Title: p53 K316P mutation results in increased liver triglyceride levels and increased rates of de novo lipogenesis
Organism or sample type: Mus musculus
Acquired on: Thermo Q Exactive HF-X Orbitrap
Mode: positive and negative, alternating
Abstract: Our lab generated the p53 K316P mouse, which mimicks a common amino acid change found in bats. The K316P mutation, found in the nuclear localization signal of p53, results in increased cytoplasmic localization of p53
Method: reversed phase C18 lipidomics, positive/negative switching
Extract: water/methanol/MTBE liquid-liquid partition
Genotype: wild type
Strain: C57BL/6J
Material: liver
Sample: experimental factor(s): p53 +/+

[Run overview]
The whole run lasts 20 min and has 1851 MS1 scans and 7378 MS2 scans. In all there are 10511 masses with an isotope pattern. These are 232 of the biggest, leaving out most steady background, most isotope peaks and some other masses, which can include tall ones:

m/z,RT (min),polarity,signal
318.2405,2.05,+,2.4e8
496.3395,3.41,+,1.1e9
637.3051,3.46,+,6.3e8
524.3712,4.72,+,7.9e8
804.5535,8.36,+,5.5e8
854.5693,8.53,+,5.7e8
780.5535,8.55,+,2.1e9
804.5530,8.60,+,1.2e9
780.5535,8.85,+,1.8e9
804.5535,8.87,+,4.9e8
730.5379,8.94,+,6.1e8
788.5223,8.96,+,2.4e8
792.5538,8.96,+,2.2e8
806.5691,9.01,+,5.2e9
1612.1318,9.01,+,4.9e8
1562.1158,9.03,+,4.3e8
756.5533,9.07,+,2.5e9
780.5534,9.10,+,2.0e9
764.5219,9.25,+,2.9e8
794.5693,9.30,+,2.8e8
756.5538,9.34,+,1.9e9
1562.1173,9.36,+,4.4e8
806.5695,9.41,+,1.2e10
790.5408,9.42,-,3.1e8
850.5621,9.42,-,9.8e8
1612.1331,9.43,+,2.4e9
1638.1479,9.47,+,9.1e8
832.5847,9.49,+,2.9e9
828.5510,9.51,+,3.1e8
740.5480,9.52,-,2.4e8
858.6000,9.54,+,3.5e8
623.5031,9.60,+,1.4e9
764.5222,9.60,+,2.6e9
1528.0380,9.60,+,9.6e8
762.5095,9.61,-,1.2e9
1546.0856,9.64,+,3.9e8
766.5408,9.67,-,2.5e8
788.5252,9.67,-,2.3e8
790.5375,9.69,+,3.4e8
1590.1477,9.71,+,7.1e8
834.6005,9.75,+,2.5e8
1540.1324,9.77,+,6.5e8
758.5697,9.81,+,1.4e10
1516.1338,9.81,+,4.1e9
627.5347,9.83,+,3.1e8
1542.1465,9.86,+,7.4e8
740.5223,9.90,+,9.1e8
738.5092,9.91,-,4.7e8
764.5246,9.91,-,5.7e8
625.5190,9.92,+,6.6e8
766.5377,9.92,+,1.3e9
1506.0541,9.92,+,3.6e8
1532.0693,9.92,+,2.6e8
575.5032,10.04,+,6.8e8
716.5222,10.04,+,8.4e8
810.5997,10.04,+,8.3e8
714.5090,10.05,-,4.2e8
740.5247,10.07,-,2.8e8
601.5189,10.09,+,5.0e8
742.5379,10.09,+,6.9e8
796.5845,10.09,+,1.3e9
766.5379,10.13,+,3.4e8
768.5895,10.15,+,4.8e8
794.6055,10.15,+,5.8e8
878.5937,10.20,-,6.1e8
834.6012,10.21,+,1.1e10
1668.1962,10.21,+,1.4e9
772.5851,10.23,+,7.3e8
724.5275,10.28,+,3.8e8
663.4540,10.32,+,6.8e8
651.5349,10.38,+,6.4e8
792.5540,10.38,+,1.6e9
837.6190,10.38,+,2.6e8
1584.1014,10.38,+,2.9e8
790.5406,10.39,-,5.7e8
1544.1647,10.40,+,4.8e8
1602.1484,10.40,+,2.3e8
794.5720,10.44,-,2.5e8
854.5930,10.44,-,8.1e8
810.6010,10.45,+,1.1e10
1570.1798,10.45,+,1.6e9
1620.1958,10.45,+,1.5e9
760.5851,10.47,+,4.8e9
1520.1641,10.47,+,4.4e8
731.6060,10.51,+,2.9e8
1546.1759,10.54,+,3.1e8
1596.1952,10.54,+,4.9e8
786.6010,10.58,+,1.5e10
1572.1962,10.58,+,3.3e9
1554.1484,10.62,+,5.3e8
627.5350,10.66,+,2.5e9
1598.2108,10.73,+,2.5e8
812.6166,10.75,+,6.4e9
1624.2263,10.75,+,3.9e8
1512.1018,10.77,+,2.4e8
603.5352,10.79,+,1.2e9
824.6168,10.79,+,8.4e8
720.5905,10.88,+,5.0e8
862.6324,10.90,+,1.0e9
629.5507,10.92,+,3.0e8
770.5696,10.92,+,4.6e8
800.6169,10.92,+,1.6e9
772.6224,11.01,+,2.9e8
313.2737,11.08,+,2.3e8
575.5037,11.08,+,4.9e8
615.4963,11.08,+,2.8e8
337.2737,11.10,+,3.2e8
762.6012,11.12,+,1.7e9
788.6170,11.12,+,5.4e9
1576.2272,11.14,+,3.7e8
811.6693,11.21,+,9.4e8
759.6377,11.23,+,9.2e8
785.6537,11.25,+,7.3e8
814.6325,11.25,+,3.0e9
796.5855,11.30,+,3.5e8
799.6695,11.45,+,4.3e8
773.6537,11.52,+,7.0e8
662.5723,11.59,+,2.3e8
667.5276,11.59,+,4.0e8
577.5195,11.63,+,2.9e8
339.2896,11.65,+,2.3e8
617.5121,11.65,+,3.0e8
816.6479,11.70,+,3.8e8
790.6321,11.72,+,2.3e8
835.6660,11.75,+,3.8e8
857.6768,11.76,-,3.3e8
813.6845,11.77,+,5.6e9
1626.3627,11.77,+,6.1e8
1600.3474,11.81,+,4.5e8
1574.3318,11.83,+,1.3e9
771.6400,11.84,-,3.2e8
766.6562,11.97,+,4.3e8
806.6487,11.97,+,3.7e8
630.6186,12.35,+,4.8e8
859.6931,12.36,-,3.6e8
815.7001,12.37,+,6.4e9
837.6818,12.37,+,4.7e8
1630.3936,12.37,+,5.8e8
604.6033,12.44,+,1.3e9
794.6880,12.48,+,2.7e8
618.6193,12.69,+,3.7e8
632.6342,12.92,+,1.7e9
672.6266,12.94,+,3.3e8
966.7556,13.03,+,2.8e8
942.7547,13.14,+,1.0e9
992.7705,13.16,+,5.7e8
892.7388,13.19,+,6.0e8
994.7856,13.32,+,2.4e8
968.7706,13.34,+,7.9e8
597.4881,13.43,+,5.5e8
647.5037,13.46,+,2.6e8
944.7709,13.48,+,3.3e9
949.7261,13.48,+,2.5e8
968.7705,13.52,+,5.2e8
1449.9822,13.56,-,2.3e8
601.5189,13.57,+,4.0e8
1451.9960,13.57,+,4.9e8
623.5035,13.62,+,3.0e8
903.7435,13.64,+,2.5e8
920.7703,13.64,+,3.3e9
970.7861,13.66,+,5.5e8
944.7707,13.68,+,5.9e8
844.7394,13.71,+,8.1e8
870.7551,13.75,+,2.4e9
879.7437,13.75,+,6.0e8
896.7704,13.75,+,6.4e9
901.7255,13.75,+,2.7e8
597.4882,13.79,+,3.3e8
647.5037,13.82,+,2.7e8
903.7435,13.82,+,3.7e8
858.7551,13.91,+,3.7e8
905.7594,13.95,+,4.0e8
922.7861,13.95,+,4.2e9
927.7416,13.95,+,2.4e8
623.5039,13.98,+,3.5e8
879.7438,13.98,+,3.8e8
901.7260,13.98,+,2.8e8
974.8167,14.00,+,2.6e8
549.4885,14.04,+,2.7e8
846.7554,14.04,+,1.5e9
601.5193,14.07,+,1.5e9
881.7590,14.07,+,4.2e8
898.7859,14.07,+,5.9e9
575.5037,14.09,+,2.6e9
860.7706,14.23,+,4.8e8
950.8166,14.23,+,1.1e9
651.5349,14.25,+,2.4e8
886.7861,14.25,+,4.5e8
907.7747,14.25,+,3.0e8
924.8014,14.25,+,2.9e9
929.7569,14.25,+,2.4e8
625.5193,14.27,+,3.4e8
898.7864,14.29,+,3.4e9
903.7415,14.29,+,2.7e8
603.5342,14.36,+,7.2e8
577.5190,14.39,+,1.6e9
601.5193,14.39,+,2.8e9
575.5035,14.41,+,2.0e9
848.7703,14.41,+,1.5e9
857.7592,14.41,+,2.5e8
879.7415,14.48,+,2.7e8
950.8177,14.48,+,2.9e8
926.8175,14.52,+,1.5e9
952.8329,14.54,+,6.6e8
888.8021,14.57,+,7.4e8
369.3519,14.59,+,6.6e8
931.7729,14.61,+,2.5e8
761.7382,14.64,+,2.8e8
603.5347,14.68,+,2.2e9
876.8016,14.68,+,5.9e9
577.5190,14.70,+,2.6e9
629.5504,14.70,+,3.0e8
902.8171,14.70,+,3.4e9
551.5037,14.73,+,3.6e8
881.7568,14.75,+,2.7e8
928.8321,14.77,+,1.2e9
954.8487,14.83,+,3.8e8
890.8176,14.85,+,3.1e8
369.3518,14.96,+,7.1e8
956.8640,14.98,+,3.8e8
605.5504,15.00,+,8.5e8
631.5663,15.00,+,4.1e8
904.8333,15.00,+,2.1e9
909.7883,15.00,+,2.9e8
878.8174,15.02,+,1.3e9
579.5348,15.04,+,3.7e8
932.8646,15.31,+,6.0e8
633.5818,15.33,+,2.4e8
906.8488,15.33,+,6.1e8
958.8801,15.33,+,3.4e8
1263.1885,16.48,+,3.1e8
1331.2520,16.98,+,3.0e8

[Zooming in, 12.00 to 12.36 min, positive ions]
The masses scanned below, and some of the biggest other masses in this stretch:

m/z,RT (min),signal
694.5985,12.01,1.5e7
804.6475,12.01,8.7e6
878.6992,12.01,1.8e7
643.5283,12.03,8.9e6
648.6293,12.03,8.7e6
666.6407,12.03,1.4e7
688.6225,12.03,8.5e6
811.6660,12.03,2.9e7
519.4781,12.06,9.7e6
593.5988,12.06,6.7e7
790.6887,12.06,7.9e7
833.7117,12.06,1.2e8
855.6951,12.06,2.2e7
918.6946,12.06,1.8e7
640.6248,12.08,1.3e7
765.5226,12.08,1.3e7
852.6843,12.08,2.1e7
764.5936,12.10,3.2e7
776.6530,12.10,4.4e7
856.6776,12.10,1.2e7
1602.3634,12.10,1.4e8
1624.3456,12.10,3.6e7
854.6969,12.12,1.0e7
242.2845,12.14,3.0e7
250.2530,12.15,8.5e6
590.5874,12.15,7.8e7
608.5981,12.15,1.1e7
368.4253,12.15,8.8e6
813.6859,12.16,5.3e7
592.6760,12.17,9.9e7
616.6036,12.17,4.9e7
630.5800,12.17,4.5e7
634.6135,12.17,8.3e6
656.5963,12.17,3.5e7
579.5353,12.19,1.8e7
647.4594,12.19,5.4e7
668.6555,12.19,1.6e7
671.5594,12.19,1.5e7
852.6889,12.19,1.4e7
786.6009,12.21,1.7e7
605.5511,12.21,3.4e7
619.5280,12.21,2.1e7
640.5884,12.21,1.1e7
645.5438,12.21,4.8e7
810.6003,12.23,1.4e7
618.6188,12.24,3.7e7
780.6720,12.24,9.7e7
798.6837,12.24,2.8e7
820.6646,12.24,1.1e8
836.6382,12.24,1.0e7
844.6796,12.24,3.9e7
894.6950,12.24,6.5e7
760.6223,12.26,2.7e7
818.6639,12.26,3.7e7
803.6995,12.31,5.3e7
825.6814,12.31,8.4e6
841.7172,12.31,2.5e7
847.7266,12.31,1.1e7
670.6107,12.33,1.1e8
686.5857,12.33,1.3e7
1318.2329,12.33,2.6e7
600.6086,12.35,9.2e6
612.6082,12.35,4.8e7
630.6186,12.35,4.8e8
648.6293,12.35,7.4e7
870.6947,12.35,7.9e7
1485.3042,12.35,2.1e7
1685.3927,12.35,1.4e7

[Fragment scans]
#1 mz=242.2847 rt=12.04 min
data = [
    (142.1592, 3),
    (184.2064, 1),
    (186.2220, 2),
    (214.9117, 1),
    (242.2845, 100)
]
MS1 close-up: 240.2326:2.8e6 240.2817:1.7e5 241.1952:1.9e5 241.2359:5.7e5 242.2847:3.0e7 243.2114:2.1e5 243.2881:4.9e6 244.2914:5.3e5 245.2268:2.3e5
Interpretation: [M]+ of C16H36N: Tetrabutylammonium, CCCC[N+](CCCC)(CCCC)CCCC, or an isomer much like it. Estimated probability 0.90. Likely class: Organonitrogen compounds.
Candidates for C16H36N [M]+, with the chance of each: Tetrabutylammonium, CCCC[N+](CCCC)(CCCC)CCCC, p=42%; other, p=58%
Peak assignments: m/z 142.1592 C9H20N+; m/z 184.2064 C12H26N+; m/z 186.2220 C12H28N+; m/z 242.2845 C16H36N+ (precursor)

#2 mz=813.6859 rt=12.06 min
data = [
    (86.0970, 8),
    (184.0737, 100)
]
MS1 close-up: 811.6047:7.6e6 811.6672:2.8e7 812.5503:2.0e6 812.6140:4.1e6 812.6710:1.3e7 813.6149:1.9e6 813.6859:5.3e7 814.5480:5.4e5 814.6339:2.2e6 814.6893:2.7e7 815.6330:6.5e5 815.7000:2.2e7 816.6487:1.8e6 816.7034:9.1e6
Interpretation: SM 42:2;O2, C47H93N2O6P, [M+H]+; sphingomyelin by its class-specific fragments.
Peak assignments: m/z 86.0970 C5H12N+; m/z 184.0737 C5H15NO4P+

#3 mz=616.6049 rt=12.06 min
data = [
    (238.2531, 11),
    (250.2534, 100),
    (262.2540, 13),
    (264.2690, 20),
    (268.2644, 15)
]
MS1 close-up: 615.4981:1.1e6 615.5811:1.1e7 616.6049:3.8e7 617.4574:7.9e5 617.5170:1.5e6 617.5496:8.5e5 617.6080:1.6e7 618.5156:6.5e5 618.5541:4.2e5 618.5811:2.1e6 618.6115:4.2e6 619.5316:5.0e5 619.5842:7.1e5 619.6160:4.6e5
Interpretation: Likely formula C41H79NO3 ([M+H-H2O]+, ion C41H78NO2+). Estimated probability 0.93. Likely class: Sphingolipids.
Peak assignments: m/z 238.2531 C16H32N+; m/z 250.2534 C17H32N+; m/z 262.2540 C18H32N+; m/z 264.2690 C18H34N+; m/z 268.2644 C17H34NO+

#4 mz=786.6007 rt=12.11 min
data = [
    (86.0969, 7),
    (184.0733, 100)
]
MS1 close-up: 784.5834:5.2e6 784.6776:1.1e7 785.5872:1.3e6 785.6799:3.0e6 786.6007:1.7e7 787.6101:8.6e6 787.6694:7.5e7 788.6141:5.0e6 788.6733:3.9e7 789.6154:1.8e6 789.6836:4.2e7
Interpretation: Lipid: PC 36:2 (C44H84NO8P, [M+H]+).
Peak assignments: m/z 86.0969 C5H12N+; m/z 184.0733 C5H15NO4P+

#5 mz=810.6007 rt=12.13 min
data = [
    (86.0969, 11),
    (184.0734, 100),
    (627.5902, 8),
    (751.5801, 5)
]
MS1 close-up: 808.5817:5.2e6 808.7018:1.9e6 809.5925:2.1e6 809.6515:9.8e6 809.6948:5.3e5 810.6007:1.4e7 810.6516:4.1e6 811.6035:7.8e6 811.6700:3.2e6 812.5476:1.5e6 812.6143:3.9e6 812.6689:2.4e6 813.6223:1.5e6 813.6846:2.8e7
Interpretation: Likely formula C46H84NO8P ([M+H]+, ion C46H85NO8P+). Estimated probability 0.96. Likely class: Glycerophospholipids.
Peak assignments: m/z 86.0969 C5H12N+; m/z 184.0734 C5H15NO4P+

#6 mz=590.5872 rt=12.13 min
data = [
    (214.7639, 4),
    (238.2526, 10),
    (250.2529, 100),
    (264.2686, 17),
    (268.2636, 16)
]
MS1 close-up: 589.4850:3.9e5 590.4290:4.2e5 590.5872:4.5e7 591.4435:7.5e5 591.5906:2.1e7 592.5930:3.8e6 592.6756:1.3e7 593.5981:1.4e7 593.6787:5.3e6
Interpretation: The ion is C39H76NO2+. Estimated probability 1.00. Likely class: Sphingolipids.
Peak assignments: m/z 250.2529 C17H32N+; m/z 264.2686 C18H34N+; m/z 268.2636 C17H34NO+

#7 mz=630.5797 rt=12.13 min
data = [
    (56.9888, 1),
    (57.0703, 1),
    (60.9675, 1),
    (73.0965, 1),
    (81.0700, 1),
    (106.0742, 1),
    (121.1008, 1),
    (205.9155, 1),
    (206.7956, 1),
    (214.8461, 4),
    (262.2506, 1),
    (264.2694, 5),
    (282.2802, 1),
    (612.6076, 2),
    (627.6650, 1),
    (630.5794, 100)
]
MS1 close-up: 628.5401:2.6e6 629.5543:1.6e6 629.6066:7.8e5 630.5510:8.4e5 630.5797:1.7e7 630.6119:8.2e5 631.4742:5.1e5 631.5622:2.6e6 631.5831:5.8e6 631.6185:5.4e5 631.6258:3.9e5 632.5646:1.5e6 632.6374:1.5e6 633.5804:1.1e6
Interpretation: The ion is C39H77NNaO3+. This ion alone may not settle the call.

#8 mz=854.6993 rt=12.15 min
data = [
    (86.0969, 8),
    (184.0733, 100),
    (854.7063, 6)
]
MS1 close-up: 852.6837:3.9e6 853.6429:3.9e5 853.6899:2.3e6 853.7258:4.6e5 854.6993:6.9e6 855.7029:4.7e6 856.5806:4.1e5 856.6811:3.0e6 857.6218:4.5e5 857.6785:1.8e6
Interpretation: ether phosphatidylcholine; PC O-42:3; C50H96NO7P; [M+H]+. Sum composition; the individual chains are not resolved.
Peak assignments: m/z 86.0969 C5H12N+; m/z 184.0733 C5H15NO4P+; m/z 854.7063 C50H97NO7P+ (precursor)

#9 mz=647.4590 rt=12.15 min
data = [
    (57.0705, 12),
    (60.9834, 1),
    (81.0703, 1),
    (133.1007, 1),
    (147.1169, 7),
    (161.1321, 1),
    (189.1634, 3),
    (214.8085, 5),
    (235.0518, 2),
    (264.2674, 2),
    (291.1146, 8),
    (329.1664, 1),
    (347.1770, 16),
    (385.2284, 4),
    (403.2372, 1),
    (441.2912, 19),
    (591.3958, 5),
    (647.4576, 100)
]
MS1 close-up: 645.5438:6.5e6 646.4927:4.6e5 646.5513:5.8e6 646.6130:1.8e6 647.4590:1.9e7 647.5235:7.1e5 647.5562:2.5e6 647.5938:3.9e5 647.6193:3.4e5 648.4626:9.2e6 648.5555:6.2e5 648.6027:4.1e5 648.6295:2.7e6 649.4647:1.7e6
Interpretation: Likely formula C42H63O3P ([M+H]+, ion C42H64O3P+). Estimated probability 0.92. Likely class: Benzene and substituted derivatives.
Peak assignments: m/z 57.0705 C4H9+; m/z 81.0703 C6H9+; m/z 133.1007 C10H13+; m/z 147.1169 C11H15+; m/z 235.0518 C12H12O3P+; m/z 291.1146 C16H20O3P+; m/z 347.1770 C20H28O3P+; m/z 591.3958 C38H56O3P+; m/z 647.4576 C42H64O3P+ (precursor)

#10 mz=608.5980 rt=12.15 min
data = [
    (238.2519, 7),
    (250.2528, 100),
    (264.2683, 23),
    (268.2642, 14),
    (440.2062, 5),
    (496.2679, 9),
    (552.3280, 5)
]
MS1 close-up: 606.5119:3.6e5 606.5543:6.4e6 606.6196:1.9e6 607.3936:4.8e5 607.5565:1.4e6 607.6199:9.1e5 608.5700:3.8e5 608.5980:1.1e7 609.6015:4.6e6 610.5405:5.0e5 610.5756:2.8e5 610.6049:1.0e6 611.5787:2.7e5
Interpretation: Tentatively the lipid Cer 39:1;O2 (C39H77NO3, [M+H]+). This ion alone may not settle the call. Estimated probability 0.55.
Peak assignments: m/z 250.2528 C17H32N+; m/z 264.2683 C18H34N+; m/z 268.2642 C17H34NO+

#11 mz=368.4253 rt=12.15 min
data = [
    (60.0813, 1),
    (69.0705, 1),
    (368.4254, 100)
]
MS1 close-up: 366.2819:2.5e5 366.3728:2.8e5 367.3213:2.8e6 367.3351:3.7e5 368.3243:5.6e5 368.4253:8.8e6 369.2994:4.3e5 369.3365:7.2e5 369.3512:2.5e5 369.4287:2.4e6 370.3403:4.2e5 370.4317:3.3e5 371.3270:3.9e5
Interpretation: The ion is C25H54N+. Estimated probability 0.90. Likely class: Organonitrogen compounds. A better scan would help confirm this.
Candidates, with the chance of each: methyltrioctylammonium, CCCCCCCC[N+](C)(CCCCCCCC)CCCCCCCC as [M]+, p=25%; docosyl(trimethyl)azanium, CCCCCCCCCCCCCCCCCCCCCC[N+](C)(C)C as [M]+, p=12%; N,3-diethyl-N-methylicosan-3-amine, CCCCCCCCCCCCCCCCCC(CC)(CC)N(C)CC as [M+H]+, p=4%; other, p=59%
Peak assignments: m/z 60.0813 C3H10N+; m/z 69.0705 C5H9+; m/z 368.4254 C25H54N+ (precursor)

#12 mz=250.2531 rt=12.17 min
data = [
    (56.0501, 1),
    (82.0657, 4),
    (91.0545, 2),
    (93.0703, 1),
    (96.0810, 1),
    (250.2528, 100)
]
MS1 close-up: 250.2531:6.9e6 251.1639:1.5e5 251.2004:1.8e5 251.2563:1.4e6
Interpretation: Elutes with scan 10, which has this ion among its fragments, so it may be a piece formed before the scan. Going by this scan only: The ion is C17H32N+. Estimated probability 0.96.
Peak assignments: m/z 56.0501 C3H6N+; m/z 82.0657 C5H8N+; m/z 91.0545 C7H7+; m/z 93.0703 C7H9+; m/z 96.0810 C6H10N+; m/z 250.2528 C17H32N+ (precursor)

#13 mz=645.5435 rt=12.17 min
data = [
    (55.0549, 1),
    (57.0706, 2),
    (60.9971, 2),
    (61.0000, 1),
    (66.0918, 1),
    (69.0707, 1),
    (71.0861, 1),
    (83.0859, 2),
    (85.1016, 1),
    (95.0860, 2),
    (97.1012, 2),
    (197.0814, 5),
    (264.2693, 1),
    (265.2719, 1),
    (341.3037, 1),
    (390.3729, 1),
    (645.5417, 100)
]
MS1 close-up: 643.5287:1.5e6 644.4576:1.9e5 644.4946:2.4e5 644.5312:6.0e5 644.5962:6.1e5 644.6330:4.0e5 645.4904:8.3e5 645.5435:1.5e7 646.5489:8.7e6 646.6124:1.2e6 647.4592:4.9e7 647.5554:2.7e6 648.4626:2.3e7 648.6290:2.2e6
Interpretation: Ion formula probably C39H74NaO5+.
Peak assignments: m/z 55.0549 C4H7+; m/z 57.0706 C4H9+; m/z 69.0707 C5H9+; m/z 71.0861 C5H11+; m/z 83.0859 C6H11+; m/z 85.1016 C6H13+; m/z 95.0860 C7H11+; m/z 97.1012 C7H13+; m/z 197.0814 C10H13O4+; m/z 645.5417 C39H74NaO5+ (precursor)

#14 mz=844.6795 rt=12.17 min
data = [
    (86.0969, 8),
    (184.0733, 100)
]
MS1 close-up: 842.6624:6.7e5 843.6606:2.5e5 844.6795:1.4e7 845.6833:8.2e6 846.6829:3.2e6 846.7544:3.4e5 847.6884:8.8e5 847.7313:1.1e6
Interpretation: Likely formula C48H94NO8P ([M+H]+, ion C48H95NO8P+). Estimated probability 1.00. Likely class: Glycerophospholipids.
Peak assignments: m/z 86.0969 C5H12N+; m/z 184.0733 C5H15NO4P+

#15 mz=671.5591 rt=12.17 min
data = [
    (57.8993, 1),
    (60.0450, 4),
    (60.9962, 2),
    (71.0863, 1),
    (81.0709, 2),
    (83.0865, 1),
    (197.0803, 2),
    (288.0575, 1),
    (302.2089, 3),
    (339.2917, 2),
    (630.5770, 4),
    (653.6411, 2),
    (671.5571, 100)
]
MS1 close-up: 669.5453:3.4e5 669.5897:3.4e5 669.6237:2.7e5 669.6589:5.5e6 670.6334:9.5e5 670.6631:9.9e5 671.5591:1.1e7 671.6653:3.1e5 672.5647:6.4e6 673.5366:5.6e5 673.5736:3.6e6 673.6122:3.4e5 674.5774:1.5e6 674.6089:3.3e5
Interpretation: The ion is C41H76NaO5+. This ion alone may not settle the call.

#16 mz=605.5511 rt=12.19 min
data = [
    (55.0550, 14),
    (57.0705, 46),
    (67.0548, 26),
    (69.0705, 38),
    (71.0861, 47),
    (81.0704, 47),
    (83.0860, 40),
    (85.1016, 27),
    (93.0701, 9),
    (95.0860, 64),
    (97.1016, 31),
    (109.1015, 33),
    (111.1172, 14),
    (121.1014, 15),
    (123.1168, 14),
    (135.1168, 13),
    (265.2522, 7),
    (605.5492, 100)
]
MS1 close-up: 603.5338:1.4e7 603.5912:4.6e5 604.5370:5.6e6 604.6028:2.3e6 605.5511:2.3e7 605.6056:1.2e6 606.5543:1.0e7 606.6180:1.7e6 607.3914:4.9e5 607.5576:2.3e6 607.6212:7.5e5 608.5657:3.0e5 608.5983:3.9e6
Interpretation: Likely formula C39H74O5 ([M+H-H2O]+, ion C39H73O4+). Estimated probability 0.96. Likely class: Glycerolipids.
Peak assignments: m/z 55.0550 C4H7+; m/z 57.0705 C4H9+; m/z 67.0548 C5H7+; m/z 69.0705 C5H9+; m/z 71.0861 C5H11+; m/z 81.0704 C6H9+; m/z 83.0860 C6H11+; m/z 85.1016 C6H13+; m/z 93.0701 C7H9+; m/z 95.0860 C7H11+; m/z 97.1016 C7H13+; m/z 109.1015 C8H13+; m/z 111.1172 C8H15+; m/z 121.1014 C9H13+; m/z 123.1168 C9H15+; m/z 135.1168 C10H15+; m/z 605.5492 C39H73O4+ (precursor)

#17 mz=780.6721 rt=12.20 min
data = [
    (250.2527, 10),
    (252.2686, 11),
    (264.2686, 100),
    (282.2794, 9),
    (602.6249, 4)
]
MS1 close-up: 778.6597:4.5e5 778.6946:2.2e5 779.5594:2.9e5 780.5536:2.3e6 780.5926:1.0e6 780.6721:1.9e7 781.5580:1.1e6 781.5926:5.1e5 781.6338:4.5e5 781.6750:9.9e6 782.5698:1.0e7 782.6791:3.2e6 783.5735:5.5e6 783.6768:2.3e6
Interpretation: Likely formula C47H91NO8 ([M+H-H2O]+, ion C47H90NO7+). Estimated probability 0.98. Likely class: Sphingolipids.
Peak assignments: m/z 250.2527 C17H32N+; m/z 252.2686 C17H34N+; m/z 264.2686 C18H34N+; m/z 282.2794 C18H36NO+; m/z 602.6249 C41H80NO+

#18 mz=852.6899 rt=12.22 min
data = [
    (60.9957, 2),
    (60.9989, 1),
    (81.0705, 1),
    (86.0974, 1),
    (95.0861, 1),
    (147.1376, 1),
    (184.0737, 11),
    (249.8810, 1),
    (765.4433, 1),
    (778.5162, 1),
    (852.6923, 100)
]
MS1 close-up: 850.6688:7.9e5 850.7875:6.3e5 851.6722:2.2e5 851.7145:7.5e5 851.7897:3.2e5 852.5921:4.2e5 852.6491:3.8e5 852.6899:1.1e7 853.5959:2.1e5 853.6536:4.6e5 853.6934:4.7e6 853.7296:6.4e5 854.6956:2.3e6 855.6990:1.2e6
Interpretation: Ion formula probably C47H96N3NaO6P+. This ion alone may not settle the call. Estimated probability 0.56.
Peak assignments: m/z 81.0705 C6H9+; m/z 86.0974 C5H12N+; m/z 95.0861 C7H11+; m/z 147.1376 C8H19O2+; m/z 852.6923 C47H96N3NaO6P+ (precursor)

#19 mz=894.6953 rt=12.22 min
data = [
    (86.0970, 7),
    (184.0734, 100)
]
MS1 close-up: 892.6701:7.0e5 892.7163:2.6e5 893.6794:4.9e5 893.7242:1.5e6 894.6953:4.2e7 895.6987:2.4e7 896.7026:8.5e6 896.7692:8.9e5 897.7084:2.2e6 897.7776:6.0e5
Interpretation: Level 3: PC 44:4 | C52H96NO8P | [M+H]+.
Peak assignments: m/z 86.0970 C5H12N+; m/z 184.0734 C5H15NO4P+

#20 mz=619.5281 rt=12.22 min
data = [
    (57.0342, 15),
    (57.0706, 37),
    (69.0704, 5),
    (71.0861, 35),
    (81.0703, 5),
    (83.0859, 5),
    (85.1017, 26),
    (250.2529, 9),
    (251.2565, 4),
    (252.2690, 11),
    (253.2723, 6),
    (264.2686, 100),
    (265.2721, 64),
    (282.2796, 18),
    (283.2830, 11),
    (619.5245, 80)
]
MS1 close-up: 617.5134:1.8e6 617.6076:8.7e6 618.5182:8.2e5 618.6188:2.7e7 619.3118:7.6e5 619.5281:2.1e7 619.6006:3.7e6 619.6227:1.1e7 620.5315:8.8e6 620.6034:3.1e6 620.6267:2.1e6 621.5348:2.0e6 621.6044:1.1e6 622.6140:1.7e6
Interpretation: Fragments with one fitting formula: 85.1017 C6H13+, 83.0859 C6H11+, 71.0861 C5H11+, 57.0706 C4H9+, 57.0342 C3H5O+. No confident formula. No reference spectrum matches.

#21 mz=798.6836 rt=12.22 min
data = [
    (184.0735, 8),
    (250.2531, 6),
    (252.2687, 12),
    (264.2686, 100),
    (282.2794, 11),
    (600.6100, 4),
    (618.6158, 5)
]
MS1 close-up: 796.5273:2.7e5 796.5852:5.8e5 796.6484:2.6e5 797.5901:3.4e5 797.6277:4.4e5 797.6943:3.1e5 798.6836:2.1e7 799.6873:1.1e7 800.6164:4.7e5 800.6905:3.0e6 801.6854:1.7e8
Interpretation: hexosylceramide; HexCer 18:1;O2/23:0; C47H91NO8; [M+H]+. Double-bond positions are not determined.
Peak assignments: m/z 250.2531 C17H32N+; m/z 252.2687 C17H34N+; m/z 264.2686 C18H34N+; m/z 282.2794 C18H36NO+; m/z 600.6100 C41H78NO+

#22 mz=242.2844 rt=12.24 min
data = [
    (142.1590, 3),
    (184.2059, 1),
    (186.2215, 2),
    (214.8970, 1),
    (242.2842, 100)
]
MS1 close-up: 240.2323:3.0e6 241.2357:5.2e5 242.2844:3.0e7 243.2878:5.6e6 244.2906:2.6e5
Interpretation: The ion is C16H36N+. Estimated probability 1.00. Likely class: Organonitrogen compounds.
Peak assignments: m/z 142.1590 C9H20N+; m/z 184.2059 C12H26N+; m/z 186.2215 C12H28N+; m/z 242.2842 C16H36N+ (precursor)

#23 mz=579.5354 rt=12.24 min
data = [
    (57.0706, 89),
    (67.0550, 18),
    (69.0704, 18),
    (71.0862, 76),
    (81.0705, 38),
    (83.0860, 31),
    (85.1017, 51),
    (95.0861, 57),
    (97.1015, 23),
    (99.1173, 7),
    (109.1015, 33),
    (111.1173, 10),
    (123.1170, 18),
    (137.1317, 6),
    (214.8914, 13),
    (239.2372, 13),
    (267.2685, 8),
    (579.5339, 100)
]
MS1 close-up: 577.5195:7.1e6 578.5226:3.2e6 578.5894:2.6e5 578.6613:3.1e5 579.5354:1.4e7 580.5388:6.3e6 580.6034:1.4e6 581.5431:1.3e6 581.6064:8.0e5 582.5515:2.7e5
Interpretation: The ion is C37H71O4+. Estimated probability 1.00. Likely class: Glycerolipids.
Peak assignments: m/z 57.0706 C4H9+; m/z 67.0550 C5H7+; m/z 69.0704 C5H9+; m/z 71.0862 C5H11+; m/z 81.0705 C6H9+; m/z 83.0860 C6H11+; m/z 85.1017 C6H13+; m/z 95.0861 C7H11+; m/z 97.1015 C7H13+; m/z 99.1173 C7H15+; m/z 109.1015 C8H13+; m/z 111.1173 C8H15+; m/z 123.1170 C9H15+; m/z 239.2372 C16H31O+; m/z 267.2685 C18H35O+; m/z 579.5339 C37H71O4+ (precursor)

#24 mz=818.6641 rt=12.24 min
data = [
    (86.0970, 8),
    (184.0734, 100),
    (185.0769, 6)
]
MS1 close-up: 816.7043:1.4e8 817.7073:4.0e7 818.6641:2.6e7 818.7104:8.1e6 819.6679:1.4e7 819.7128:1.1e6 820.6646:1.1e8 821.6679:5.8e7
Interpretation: [M+H]+ of PC 38:0, C46H92NO8P (rule-based lipid annotation).
Peak assignments: m/z 86.0970 C5H12N+; m/z 184.0734 C5H15NO4P+

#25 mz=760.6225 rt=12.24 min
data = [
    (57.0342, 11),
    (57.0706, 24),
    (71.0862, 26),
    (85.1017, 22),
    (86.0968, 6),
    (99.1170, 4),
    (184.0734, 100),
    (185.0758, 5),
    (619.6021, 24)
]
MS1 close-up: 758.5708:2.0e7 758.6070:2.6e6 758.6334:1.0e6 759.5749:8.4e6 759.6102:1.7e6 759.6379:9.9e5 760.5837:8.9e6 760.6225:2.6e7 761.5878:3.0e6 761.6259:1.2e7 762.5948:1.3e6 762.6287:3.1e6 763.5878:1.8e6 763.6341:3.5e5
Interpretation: The ion is C43H87NO7P+. Estimated probability 0.98. Likely class: Glycerophospholipids.
Peak assignments: m/z 57.0342 C3H5O+; m/z 57.0706 C4H9+; m/z 71.0862 C5H11+; m/z 85.1017 C6H13+; m/z 86.0968 C5H12N+; m/z 99.1170 C7H15+; m/z 184.0734 C5H15NO4P+; m/z 619.6021 C41H79O3+

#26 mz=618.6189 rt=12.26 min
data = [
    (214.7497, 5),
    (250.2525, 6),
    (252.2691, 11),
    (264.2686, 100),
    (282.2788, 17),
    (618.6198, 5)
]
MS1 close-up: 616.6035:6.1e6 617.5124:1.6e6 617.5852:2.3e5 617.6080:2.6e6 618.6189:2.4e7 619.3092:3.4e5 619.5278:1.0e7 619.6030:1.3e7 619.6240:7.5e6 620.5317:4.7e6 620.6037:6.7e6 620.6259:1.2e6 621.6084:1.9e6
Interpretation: The fragments point to ceramide: Cer 18:1;O2/23:0, C41H81NO3, [M+H-H2O]+.
Peak assignments: m/z 252.2691 C17H34N+; m/z 264.2686 C18H34N+; m/z 282.2788 C18H36NO+; m/z 618.6198 C41H80NO2+ (precursor)

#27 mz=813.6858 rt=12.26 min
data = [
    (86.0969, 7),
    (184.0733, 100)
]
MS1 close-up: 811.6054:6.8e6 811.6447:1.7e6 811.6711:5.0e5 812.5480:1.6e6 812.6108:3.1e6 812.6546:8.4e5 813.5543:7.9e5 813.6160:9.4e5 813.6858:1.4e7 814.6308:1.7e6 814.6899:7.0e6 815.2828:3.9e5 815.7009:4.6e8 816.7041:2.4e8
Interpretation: Fragments are those of a sphingomyelin. Mass fits SM 42:2;O2, C47H93N2O6P, as [M+H]+.
Peak assignments: m/z 86.0969 C5H12N+; m/z 184.0733 C5H15NO4P+

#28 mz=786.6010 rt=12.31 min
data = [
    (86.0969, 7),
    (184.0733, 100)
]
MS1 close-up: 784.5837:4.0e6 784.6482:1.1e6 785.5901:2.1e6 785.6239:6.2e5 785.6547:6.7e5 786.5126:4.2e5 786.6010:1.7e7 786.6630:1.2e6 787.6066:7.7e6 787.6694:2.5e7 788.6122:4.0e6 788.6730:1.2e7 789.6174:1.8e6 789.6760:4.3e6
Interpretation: [M+H]+ of PC 36:2, C44H84NO8P (rule-based lipid annotation).
Peak assignments: m/z 86.0969 C5H12N+; m/z 184.0733 C5H15NO4P+

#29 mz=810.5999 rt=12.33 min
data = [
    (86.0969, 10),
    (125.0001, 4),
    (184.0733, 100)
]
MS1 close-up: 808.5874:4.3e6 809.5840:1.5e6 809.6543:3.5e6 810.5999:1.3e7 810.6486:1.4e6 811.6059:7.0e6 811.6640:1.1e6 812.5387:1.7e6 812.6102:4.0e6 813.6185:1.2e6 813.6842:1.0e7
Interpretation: [M+H]+ of PC 38:4, C46H84NO8P (rule-based lipid annotation).
Peak assignments: m/z 86.0969 C5H12N+; m/z 125.0001 C2H6O4P+; m/z 184.0733 C5H15NO4P+

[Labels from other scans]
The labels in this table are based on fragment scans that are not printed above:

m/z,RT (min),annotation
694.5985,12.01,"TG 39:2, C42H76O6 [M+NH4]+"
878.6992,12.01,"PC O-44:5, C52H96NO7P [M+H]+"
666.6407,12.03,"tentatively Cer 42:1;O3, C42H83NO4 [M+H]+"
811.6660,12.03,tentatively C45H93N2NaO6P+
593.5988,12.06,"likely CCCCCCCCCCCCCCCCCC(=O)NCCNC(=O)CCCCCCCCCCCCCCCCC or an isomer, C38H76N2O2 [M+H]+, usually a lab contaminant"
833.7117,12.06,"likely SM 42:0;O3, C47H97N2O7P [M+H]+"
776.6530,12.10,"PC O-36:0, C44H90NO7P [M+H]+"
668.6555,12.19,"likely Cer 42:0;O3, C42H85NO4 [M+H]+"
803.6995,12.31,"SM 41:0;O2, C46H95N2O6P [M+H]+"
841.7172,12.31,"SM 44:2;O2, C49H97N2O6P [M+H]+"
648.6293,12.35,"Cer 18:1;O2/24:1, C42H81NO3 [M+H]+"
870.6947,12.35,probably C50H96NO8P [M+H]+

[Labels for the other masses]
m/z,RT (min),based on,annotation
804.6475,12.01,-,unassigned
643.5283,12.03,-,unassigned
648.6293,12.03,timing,probably [M+H-H2O]+ of the molecule that gives 666.6407 (tentatively Cer 42:1;O3)
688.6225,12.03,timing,probably [M+Na]+ of the molecule that gives 666.6407 (tentatively Cer 42:1;O3)
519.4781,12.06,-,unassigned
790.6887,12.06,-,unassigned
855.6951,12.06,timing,probably [M+Na]+ of the molecule that gives 833.7117 (likely SM 42:0;O3)
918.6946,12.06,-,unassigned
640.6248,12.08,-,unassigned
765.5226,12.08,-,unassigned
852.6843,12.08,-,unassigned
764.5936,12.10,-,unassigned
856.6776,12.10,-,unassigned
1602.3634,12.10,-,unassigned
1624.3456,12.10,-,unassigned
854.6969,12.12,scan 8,"PC O-42:3, C50H96NO7P [M+H]+"
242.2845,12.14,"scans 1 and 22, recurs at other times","Tetrabutylammonium or an isomer, C16H36N [M]+, usually a lab contaminant (perhaps background, or a peak's tail)"
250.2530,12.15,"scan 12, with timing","C17H32N+, probably an in-source fragment of the molecule that gives 608.5981 (tentatively Cer 39:1;O2)"
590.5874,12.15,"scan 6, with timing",probably [M+H-H2O]+ of the molecule that gives 608.5981 (tentatively Cer 39:1;O2)
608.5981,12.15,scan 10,"tentatively Cer 39:1;O2, C39H77NO3 [M+H]+"
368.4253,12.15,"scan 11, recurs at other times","probably C25H54N+ (perhaps background, or a peak's tail)"
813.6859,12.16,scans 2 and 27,"SM 42:2;O2, C47H93N2O6P [M+H]+"
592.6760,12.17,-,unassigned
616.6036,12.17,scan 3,probably C41H79NO3 [M+H-H2O]+
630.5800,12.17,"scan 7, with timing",probably [M+Na]+ of the molecule that gives 608.5981 (tentatively Cer 39:1;O2)
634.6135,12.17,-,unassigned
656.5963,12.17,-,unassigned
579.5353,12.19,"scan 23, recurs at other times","C37H71O4+ (perhaps background, or a peak's tail)"
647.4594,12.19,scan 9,probably C42H63O3P [M+H]+
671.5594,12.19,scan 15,probably C41H76NaO5+
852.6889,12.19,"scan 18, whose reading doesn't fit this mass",unassigned
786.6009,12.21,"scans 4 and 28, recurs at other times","PC 36:2, C44H84NO8P [M+H]+ (perhaps background, or a peak's tail)"
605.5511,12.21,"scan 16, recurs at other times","probably C39H74O5 [M+H-H2O]+ (perhaps background, or a peak's tail)"
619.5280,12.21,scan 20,unassigned
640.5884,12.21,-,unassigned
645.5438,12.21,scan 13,tentatively C39H74NaO5+
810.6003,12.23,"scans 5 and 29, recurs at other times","PC 38:4, C46H84NO8P [M+H]+ (perhaps background, or a peak's tail)"
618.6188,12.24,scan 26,"Cer 18:1;O2/23:0, C41H81NO3 [M+H-H2O]+"
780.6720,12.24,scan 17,probably C47H91NO8 [M+H-H2O]+
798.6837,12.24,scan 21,"HexCer 18:1;O2/23:0, C47H91NO8 [M+H]+"
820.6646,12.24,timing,probably [M+Na]+ of the molecule that gives 798.6837 (HexCer 18:1;O2/23:0)
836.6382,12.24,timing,probably [M+K]+ of the molecule that gives 798.6837 (HexCer 18:1;O2/23:0)
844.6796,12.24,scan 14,probably C48H94NO8P [M+H]+
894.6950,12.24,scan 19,"PC 44:4, C52H96NO8P [M+H]+"
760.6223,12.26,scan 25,C43H87NO7P+
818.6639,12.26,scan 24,"PC 38:0, C46H92NO8P [M+H]+"
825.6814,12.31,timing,probably [M+Na]+ of the molecule that gives 803.6995 (SM 41:0;O2)
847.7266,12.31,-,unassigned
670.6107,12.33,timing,probably [M+Na]+ of the molecule that gives 648.6293 (Cer 18:1;O2/24:1)
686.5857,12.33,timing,probably [M+K]+ of the molecule that gives 648.6293 (Cer 18:1;O2/24:1)
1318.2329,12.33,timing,probably [2M+Na]+ of the molecule that gives 648.6293 (Cer 18:1;O2/24:1)
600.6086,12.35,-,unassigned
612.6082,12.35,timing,probably [M+H-2H2O]+ of the molecule that gives 648.6293 (Cer 18:1;O2/24:1)
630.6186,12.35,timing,probably [M+H-H2O]+ of the molecule that gives 648.6293 (Cer 18:1;O2/24:1)
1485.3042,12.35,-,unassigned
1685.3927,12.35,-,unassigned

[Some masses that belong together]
- At 12.03 min, 3 masses probably come from one molecule, tentatively Cer 42:1;O3 (C42H83NO4): 666.6407 [M+H]+, 688.6225 [M+Na]+ and 648.6293 [M+H-H2O]+.
- At 12.06 min, 2 masses probably come from one molecule, likely SM 42:0;O3 (C47H97N2O7P): 833.7117 [M+H]+ and 855.6951 [M+Na]+.
- At 12.15 min, 4 masses probably come from one molecule, tentatively Cer 39:1;O2 (C39H77NO3): 608.5981 [M+H]+, 630.5800 [M+Na]+, 590.5874 [M+H-H2O]+ and 250.2530 fragment.
- At 12.24 min, 3 masses probably come from one molecule, HexCer 18:1;O2/23:0 (C47H91NO8): 798.6837 [M+H]+, 820.6646 [M+Na]+ and 836.6382 [M+K]+.
- At 12.31 min, 2 masses probably come from one molecule, SM 41:0;O2 (C46H95N2O6P): 803.6995 [M+H]+ and 825.6814 [M+Na]+.
- At 12.35 min, 6 masses probably come from one molecule, Cer 18:1;O2/24:1 (C42H81NO3): 648.6293 [M+H]+, 670.6107 [M+Na]+, 686.5857 [M+K]+, 630.6186 [M+H-H2O]+, 612.6082 [M+H-2H2O]+ and 1318.2329 [2M+Na]+.